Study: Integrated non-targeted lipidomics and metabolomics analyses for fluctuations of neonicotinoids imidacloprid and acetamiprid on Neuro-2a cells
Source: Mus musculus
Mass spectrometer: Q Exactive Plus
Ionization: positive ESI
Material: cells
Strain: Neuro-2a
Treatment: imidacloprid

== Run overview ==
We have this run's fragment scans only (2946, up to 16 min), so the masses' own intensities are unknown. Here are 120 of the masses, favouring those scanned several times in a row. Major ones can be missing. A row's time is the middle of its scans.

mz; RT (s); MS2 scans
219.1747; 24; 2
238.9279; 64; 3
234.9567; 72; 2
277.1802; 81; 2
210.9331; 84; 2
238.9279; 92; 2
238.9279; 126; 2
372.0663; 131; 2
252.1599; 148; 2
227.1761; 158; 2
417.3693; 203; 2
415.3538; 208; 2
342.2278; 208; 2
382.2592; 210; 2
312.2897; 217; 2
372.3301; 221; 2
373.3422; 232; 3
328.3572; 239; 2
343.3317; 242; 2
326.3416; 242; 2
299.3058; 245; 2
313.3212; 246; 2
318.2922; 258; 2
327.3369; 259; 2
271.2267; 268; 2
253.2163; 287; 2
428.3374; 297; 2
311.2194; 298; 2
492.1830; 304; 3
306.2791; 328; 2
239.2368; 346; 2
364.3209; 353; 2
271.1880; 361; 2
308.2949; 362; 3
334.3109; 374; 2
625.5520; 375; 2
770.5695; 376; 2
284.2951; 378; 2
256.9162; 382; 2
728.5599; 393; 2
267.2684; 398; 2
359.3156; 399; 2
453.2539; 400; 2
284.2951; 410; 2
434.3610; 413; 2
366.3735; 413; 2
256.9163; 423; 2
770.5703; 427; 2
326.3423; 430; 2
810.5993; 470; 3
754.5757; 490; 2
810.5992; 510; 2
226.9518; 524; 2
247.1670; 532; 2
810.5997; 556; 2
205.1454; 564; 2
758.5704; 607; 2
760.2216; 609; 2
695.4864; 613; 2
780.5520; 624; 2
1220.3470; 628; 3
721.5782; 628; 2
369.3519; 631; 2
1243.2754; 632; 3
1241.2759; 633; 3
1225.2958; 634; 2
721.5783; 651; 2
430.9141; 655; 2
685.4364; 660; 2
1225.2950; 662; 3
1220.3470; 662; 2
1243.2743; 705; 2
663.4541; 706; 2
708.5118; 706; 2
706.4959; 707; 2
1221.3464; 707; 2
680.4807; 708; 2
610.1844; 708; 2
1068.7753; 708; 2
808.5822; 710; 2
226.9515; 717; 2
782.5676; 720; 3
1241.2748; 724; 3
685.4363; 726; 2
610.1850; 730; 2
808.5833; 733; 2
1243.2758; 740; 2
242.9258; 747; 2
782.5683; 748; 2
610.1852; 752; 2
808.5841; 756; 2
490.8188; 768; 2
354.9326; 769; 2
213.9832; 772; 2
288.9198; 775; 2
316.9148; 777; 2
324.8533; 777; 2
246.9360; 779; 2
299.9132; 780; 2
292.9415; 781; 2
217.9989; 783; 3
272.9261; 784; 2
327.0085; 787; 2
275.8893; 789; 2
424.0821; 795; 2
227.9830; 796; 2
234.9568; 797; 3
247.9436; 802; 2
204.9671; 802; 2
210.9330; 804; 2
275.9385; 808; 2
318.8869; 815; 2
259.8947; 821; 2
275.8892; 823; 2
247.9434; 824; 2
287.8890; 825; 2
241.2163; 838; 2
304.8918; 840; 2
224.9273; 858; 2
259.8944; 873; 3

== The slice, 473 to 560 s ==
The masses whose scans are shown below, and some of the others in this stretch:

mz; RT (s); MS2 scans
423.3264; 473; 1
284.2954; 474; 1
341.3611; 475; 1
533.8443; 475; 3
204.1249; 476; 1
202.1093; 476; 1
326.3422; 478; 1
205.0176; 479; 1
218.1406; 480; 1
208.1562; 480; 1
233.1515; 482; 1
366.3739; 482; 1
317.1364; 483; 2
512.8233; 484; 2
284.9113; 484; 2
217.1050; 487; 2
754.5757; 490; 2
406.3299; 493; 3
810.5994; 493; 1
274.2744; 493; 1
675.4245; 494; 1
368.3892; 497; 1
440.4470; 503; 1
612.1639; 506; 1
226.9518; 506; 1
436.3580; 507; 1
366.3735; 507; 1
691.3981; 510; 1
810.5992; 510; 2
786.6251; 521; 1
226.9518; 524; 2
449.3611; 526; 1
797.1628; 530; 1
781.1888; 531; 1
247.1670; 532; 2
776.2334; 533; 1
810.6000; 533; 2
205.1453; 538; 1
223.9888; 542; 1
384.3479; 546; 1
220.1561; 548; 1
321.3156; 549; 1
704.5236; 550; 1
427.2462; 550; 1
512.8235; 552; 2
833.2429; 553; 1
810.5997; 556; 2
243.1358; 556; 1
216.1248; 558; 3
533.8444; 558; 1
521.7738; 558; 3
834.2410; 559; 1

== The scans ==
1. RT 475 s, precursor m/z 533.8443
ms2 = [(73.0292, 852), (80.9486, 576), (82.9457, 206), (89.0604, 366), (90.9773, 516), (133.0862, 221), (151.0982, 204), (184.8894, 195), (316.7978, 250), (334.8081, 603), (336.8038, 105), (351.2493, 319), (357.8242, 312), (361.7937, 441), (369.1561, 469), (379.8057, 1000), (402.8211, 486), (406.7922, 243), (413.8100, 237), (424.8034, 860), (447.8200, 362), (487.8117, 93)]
Likely inorganic or metal-containing ion.

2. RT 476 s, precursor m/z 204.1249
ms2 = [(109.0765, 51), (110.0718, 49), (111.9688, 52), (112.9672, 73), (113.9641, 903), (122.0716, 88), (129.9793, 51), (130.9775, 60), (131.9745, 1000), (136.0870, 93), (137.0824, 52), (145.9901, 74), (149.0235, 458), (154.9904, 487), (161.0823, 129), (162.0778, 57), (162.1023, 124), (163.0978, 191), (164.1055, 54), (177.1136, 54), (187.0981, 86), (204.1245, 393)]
Best ion formula, uncertain: C10H14N5+. This spectrum alone may not be enough to confirm it. Some main peaks are unassigned, so the spectrum may be mixed.

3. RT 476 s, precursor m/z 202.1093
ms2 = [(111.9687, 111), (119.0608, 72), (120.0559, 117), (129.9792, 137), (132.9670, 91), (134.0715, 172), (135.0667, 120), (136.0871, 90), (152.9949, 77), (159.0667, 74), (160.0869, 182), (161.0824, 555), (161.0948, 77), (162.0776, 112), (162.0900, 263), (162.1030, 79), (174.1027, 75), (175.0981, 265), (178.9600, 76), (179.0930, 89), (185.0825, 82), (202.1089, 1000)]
Best ion formula, uncertain: C10H12N5+. This spectrum alone may not be enough to confirm it.
Peak formulas, by exact mass:
  m/z 119.0608 C7H7N2+
  m/z 120.0559 C6H6N3+
  m/z 134.0715 C7H8N3+
  m/z 135.0667 C6H7N4+
  m/z 136.0871 C7H10N3+
  m/z 159.0667 C8H7N4+
  m/z 160.0869 C9H10N3+
  m/z 161.0824 C8H9N4+
  m/z 161.0948 C9H11N3+•
  m/z 162.0776 C7H8N5+
  m/z 162.0900 C8H10N4+•
  m/z 162.1030 C9H12N3+
  m/z 175.0981 C9H11N4+
  m/z 185.0825 C10H9N4+
  m/z 202.1089 C10H12N5+ (precursor)

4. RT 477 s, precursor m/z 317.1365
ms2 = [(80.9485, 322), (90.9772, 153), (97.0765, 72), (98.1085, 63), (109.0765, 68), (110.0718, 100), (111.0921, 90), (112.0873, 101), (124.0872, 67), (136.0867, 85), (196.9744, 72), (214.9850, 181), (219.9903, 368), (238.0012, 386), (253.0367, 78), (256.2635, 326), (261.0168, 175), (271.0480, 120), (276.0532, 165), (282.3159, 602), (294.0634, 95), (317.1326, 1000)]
By mass alone: 136.0867 C7H10N3+, 124.0872 C6H10N3+, 112.0873 C5H10N3+, 111.0921 C6H11N2+, 110.0718 C5H8N3+, 109.0765 C6H9N2+, 97.0765 C5H9N2+.

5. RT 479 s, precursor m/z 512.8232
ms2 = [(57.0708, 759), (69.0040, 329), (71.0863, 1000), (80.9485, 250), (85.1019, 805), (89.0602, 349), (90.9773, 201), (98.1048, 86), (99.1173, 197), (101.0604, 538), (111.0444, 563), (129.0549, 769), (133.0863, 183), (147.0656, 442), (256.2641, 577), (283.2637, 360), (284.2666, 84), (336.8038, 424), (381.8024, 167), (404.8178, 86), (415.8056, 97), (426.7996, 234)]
By mass alone: 133.0863 C6H13O3+, 129.0549 C6H9O3+, 111.0444 C6H7O2+, 101.0604 C5H9O2+, 99.1173 C7H15+, 89.0602 C4H9O2+, 85.1019 C6H13+, 71.0863 C5H11+.

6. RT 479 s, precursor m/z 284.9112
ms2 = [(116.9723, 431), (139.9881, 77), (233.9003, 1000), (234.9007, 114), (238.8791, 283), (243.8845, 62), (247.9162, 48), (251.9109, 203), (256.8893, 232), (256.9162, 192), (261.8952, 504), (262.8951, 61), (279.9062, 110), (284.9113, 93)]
Likely inorganic or metal-containing ion.

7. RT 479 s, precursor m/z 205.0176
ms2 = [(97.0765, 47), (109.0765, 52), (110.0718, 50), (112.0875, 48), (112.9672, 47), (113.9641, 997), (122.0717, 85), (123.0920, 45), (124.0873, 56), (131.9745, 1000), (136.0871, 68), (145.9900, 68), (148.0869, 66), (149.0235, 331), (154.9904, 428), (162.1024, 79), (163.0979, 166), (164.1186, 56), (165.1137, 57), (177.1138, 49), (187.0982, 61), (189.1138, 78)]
Probably not a sample metabolite as such: iron adduct ion, FeC7H9N4+.

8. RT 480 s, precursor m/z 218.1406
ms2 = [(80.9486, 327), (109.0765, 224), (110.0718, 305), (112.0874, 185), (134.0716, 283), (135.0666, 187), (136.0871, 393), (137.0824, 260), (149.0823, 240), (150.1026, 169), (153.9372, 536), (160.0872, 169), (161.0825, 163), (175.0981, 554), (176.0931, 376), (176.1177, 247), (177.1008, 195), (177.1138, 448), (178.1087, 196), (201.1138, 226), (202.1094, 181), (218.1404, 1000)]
Best ion formula, uncertain: C11H16N5+.
Peak formulas, by exact mass:
  m/z 109.0765 C6H9N2+
  m/z 110.0718 C5H8N3+
  m/z 112.0874 C5H10N3+
  m/z 134.0716 C7H8N3+
  m/z 135.0666 C6H7N4+
  m/z 136.0871 C7H10N3+
  m/z 137.0824 C6H9N4+
  m/z 149.0823 C7H9N4+
  m/z 150.1026 C8H12N3+
  m/z 160.0872 C9H10N3+
  m/z 161.0825 C8H9N4+
  m/z 175.0981 C9H11N4+
  m/z 176.0931 C8H10N5+
  m/z 177.1008 C8H11N5+•
  m/z 178.1087 C8H12N5+
  m/z 201.1138 C11H13N4+
  m/z 202.1094 C10H12N5+
  m/z 218.1404 C11H16N5+ (precursor)

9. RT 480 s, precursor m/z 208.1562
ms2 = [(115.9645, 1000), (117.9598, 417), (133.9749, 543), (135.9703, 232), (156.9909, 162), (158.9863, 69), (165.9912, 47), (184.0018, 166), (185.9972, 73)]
Best ion formula, uncertain: C10H18N5+. This spectrum alone may not be enough to confirm it. Some main peaks are unassigned, so the spectrum may be mixed.

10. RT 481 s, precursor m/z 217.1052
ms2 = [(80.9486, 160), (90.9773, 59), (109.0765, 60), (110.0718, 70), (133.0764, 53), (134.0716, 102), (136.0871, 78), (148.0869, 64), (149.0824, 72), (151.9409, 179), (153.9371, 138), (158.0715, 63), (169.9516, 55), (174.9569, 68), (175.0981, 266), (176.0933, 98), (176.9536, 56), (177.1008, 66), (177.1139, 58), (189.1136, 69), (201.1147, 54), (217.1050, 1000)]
By mass alone: 149.0824 C7H9N4+, 148.0869 C8H10N3+, 136.0871 C7H10N3+, 134.0716 C7H8N3+, 133.0764 C8H9N2+, 110.0718 C5H8N3+, 109.0765 C6H9N2+.

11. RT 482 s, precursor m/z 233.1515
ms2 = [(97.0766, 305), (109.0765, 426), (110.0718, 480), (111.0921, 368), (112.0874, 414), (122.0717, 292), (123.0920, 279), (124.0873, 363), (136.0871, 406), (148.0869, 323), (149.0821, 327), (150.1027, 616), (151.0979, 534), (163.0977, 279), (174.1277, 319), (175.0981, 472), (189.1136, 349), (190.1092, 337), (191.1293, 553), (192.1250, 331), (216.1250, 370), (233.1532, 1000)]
Best ion formula, uncertain: C11H17N6+. This spectrum alone may not be enough to confirm it.
Peak formulas, by exact mass:
  m/z 97.0766 C5H9N2+
  m/z 109.0765 C6H9N2+
  m/z 110.0718 C5H8N3+
  m/z 111.0921 C6H11N2+
  m/z 112.0874 C5H10N3+
  m/z 122.0717 C6H8N3+
  m/z 123.0920 C7H11N2+
  m/z 124.0873 C6H10N3+
  m/z 136.0871 C7H10N3+
  m/z 148.0869 C8H10N3+
  m/z 149.0821 C7H9N4+
  m/z 150.1027 C8H12N3+
  m/z 151.0979 C7H11N4+
  m/z 163.0977 C8H11N4+
  m/z 175.0981 C9H11N4+
  m/z 189.1136 C10H13N4+
  m/z 190.1092 C9H12N5+
  m/z 191.1293 C10H15N4+
  m/z 192.1250 C9H14N5+
  m/z 216.1250 C11H14N5+
  m/z 233.1532 C11H17N6+ (precursor)

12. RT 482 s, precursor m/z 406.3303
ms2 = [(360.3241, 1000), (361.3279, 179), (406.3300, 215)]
Best ion formula, uncertain: C23H45NNaO3+. A better scan would help confirm this.
Structure candidates for C23H45NO3 [M+Na]+, most likely first:
  Serinolamide A, CCCCCCCCCCCCCC=CCCC(=O)N(C)C(CO)COC: 21%
  11-(dodecanoylamino)undecanoic acid, CCCCCCCCCCCC(=O)NCCCCCCCCCCC(=O)O: 3%
  other: 76%
Peak formulas, by exact mass:
  m/z 360.3241 C22H43NNaO+
  m/z 406.3300 C23H45NNaO3+ (precursor)

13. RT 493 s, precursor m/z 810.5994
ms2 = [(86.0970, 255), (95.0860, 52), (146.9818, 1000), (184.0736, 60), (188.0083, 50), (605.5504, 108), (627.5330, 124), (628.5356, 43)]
Best ion formula, uncertain: C46H85NO8P+. A better scan would help confirm this. Some main peaks are unassigned, so the spectrum may be mixed.

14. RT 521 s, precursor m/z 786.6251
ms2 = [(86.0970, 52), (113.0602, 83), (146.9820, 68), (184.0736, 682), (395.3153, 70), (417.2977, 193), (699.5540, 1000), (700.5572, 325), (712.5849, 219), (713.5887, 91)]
By mass alone: 113.0602 C6H9O2+, 86.0970 C5H12N+.

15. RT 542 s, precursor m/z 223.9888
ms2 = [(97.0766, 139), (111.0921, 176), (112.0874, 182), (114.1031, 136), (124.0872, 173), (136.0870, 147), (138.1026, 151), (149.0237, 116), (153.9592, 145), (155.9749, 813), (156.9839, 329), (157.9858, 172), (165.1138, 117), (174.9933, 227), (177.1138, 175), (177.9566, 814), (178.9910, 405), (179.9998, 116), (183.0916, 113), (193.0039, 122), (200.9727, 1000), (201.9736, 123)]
Neutral losses: CO2 to 179.9998.

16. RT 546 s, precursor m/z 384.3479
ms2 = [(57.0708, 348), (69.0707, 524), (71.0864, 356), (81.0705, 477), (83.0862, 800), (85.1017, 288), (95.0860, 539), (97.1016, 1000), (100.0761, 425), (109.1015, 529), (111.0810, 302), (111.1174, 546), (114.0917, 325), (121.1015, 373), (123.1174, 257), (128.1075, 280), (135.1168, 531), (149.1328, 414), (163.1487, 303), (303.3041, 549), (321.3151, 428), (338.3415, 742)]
Likely formula C23H45NO3 ([M+H]+, ion C23H46NO3+).
Structure candidates for C23H45NO3 [M+H]+, most likely first:
  23-amino-23-oxotricosanoic acid, NC(=O)CCCCCCCCCCCCCCCCCCCCCC(=O)O: 14%
  other: 86%
Peak formulas, by exact mass:
  m/z 57.0708 C4H9+
  m/z 69.0707 C5H9+
  m/z 71.0864 C5H11+
  m/z 81.0705 C6H9+
  m/z 83.0862 C6H11+
  m/z 85.1017 C6H13+
  m/z 95.0860 C7H11+
  m/z 97.1016 C7H13+
  m/z 100.0761 C5H10NO+
  m/z 109.1015 C8H13+
  m/z 111.0810 C7H11O+
  m/z 111.1174 C8H15+
  m/z 114.0917 C6H12NO+
  m/z 121.1015 C9H13+
  m/z 123.1174 C9H15+
  m/z 128.1075 C7H14NO+
  m/z 135.1168 C10H15+
  m/z 149.1328 C11H17+
  m/z 163.1487 C12H19+
  m/z 321.3151 C22H41O+

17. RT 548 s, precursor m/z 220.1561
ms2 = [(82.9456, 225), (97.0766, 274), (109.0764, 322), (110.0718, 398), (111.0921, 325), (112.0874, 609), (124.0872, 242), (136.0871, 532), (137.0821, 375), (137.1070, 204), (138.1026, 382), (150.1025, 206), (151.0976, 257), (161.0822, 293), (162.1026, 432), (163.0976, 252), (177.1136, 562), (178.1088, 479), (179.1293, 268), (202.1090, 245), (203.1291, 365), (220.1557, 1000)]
Best ion formula, uncertain: C11H18N5+.
Peak formulas, by exact mass:
  m/z 97.0766 C5H9N2+
  m/z 109.0764 C6H9N2+
  m/z 110.0718 C5H8N3+
  m/z 111.0921 C6H11N2+
  m/z 112.0874 C5H10N3+
  m/z 124.0872 C6H10N3+
  m/z 136.0871 C7H10N3+
  m/z 137.0821 C6H9N4+
  m/z 137.1070 C8H13N2+
  m/z 138.1026 C7H12N3+
  m/z 150.1025 C8H12N3+
  m/z 151.0976 C7H11N4+
  m/z 161.0822 C8H9N4+
  m/z 162.1026 C9H12N3+
  m/z 163.0976 C8H11N4+
  m/z 178.1088 C8H12N5+
  m/z 179.1293 C9H15N4+
  m/z 203.1291 C11H15N4+
  m/z 220.1557 C11H18N5+ (precursor)

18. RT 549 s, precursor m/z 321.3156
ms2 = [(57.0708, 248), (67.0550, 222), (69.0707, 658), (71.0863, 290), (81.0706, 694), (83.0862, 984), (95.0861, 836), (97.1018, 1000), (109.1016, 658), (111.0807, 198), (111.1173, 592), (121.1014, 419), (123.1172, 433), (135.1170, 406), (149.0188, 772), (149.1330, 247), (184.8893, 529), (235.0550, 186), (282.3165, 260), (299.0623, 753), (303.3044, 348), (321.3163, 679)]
Composition C22H41O+; not identified further.
Peak formulas, by exact mass:
  m/z 57.0708 C4H9+
  m/z 67.0550 C5H7+
  m/z 69.0707 C5H9+
  m/z 71.0863 C5H11+
  m/z 81.0706 C6H9+
  m/z 83.0862 C6H11+
  m/z 95.0861 C7H11+
  m/z 97.1018 C7H13+
  m/z 109.1016 C8H13+
  m/z 111.0807 C7H11O+
  m/z 111.1173 C8H15+
  m/z 121.1014 C9H13+
  m/z 123.1172 C9H15+
  m/z 135.1170 C10H15+
  m/z 149.1330 C11H17+
  m/z 321.3163 C22H41O+ (precursor)

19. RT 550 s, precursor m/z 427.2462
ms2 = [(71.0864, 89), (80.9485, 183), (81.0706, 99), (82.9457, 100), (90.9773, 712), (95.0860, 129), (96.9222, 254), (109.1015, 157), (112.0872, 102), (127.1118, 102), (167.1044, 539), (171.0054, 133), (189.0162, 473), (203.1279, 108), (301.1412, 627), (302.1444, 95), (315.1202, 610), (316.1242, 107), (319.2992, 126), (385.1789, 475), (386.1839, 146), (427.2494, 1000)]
Best ion formula, uncertain: C24H36NaO5+.
Peak formulas, by exact mass:
  m/z 71.0864 C5H11+
  m/z 81.0706 C6H9+
  m/z 95.0860 C7H11+
  m/z 109.1015 C8H13+
  m/z 127.1118 C8H15O+
  m/z 167.1044 C8H16NaO2+
  m/z 189.0162 C8H6NaO4+
  m/z 203.1279 C10H19O4+
  m/z 301.1412 C16H22NaO4+
  m/z 315.1202 C16H20NaO5+
  m/z 427.2494 C24H36NaO5+ (precursor)

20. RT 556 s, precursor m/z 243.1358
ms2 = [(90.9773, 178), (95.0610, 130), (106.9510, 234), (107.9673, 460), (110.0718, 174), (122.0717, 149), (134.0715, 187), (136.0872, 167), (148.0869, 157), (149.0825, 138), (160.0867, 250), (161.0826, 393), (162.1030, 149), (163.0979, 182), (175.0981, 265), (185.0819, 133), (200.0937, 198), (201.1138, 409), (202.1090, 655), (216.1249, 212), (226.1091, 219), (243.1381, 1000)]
Neutral losses: NH3 to 226.1091, HCN to 216.1249. By mass alone: 162.1030 C9H12N3+, 161.0826 C8H9N4+, 149.0825 C7H9N4+, 148.0869 C8H10N3+, 136.0872 C7H10N3+, 134.0715 C7H8N3+, 122.0717 C6H8N3+, 110.0718 C5H8N3+, 95.0610 C5H7N2+.

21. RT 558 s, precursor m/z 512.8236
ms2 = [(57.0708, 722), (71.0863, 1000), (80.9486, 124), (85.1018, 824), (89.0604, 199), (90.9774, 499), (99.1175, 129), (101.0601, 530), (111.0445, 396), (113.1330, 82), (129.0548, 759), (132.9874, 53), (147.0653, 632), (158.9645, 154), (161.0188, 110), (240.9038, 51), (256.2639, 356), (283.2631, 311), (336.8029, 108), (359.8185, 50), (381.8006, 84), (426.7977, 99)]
By mass alone: 129.0548 C6H9O3+, 113.1330 C8H17+, 111.0445 C6H7O2+, 101.0601 C5H9O2+, 99.1175 C7H15+, 89.0604 C4H9O2+, 85.1018 C6H13+, 71.0863 C5H11+.

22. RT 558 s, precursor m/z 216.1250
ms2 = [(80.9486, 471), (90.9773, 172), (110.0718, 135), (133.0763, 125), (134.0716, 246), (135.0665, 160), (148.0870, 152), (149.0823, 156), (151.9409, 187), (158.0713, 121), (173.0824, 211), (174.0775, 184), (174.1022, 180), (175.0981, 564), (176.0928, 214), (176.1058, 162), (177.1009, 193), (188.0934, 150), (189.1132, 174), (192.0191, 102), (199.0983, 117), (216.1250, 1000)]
Best ion formula, uncertain: C11H14N5+. This spectrum alone may not be enough to confirm it.
Peak formulas, by exact mass:
  m/z 110.0718 C5H8N3+
  m/z 133.0763 C8H9N2+
  m/z 134.0716 C7H8N3+
  m/z 135.0665 C6H7N4+
  m/z 148.0870 C8H10N3+
  m/z 149.0823 C7H9N4+
  m/z 158.0713 C9H8N3+
  m/z 173.0824 C9H9N4+
  m/z 174.0775 C8H8N5+
  m/z 174.1022 C10H12N3+
  m/z 175.0981 C9H11N4+
  m/z 176.0928 C8H10N5+
  m/z 176.1058 C9H12N4+•
  m/z 177.1009 C8H11N5+•
  m/z 188.0934 C9H10N5+
  m/z 189.1132 C10H13N4+
  m/z 199.0983 C11H11N4+
  m/z 216.1250 C11H14N5+ (precursor)

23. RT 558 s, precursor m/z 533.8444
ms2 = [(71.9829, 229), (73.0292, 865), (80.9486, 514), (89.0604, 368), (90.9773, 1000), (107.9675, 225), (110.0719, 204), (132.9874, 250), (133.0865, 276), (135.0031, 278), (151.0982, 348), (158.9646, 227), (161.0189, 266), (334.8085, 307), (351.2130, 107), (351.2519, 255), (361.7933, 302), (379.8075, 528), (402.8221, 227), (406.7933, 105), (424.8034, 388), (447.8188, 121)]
Likely inorganic or metal-containing ion.

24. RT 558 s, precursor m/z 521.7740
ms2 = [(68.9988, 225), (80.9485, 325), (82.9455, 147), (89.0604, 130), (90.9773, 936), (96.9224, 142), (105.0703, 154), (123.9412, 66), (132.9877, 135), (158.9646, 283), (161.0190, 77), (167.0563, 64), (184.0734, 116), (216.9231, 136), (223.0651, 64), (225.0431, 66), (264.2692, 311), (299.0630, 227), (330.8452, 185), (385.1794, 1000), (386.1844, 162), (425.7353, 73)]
By mass alone: 105.0703 C8H9+, 89.0604 C4H9O2+.

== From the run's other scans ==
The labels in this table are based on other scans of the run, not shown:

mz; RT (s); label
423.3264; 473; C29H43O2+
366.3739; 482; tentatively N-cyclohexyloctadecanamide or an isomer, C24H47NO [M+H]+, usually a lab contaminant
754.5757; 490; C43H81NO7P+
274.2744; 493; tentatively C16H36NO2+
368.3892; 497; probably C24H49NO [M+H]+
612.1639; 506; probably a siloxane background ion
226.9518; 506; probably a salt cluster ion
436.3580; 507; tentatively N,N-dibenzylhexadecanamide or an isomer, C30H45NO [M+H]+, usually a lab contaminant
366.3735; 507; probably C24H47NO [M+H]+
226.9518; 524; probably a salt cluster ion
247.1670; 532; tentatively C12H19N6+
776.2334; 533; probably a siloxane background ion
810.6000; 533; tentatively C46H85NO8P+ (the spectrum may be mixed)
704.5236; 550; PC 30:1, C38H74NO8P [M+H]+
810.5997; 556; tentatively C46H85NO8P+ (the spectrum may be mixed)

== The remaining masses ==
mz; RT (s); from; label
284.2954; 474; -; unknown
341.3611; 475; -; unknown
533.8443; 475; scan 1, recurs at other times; probably an inorganic or metal-containing ion (perhaps background, or a peak's tail)
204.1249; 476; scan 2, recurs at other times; tentatively C10H14N5+ (the spectrum may be mixed) (perhaps background, or a peak's tail)
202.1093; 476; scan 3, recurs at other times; tentatively C10H12N5+ (perhaps background, or a peak's tail)
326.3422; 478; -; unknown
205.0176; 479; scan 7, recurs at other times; probably an iron adduct ion (perhaps background, or a peak's tail)
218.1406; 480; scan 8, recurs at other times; tentatively C11H16N5+ (perhaps background, or a peak's tail)
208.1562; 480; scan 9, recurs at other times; tentatively C10H18N5+ (the spectrum may be mixed) (perhaps background, or a peak's tail)
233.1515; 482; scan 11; tentatively C11H17N6+
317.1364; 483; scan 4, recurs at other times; unknown (perhaps background, or a peak's tail)
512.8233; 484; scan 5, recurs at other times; unknown (perhaps background, or a peak's tail)
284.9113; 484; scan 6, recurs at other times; probably an inorganic or metal-containing ion (perhaps background, or a peak's tail)
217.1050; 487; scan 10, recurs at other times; unknown (perhaps background, or a peak's tail)
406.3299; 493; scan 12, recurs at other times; tentatively C23H45NNaO3+ (perhaps background, or a peak's tail)
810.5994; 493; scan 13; tentatively C46H85NO8P+ (the spectrum may be mixed)
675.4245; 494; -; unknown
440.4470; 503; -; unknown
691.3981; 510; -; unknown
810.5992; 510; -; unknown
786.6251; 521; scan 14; unknown
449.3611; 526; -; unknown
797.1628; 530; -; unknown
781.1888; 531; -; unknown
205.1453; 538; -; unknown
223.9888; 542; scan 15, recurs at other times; unknown (perhaps background, or a peak's tail)
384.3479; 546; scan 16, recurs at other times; probably C23H45NO3 [M+H]+ (perhaps background, or a peak's tail)
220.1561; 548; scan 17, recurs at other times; tentatively C11H18N5+ (perhaps background, or a peak's tail)
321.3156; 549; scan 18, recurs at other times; C22H41O+ (perhaps background, or a peak's tail)
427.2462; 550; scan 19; tentatively C24H36NaO5+
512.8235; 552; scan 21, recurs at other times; unknown (perhaps background, or a peak's tail)
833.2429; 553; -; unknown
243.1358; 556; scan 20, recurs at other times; unknown (perhaps background, or a peak's tail)
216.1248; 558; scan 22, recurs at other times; tentatively C11H14N5+ (perhaps background, or a peak's tail)
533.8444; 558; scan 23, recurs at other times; probably an inorganic or metal-containing ion (perhaps background, or a peak's tail)
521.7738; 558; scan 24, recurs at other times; unknown (perhaps background, or a peak's tail)
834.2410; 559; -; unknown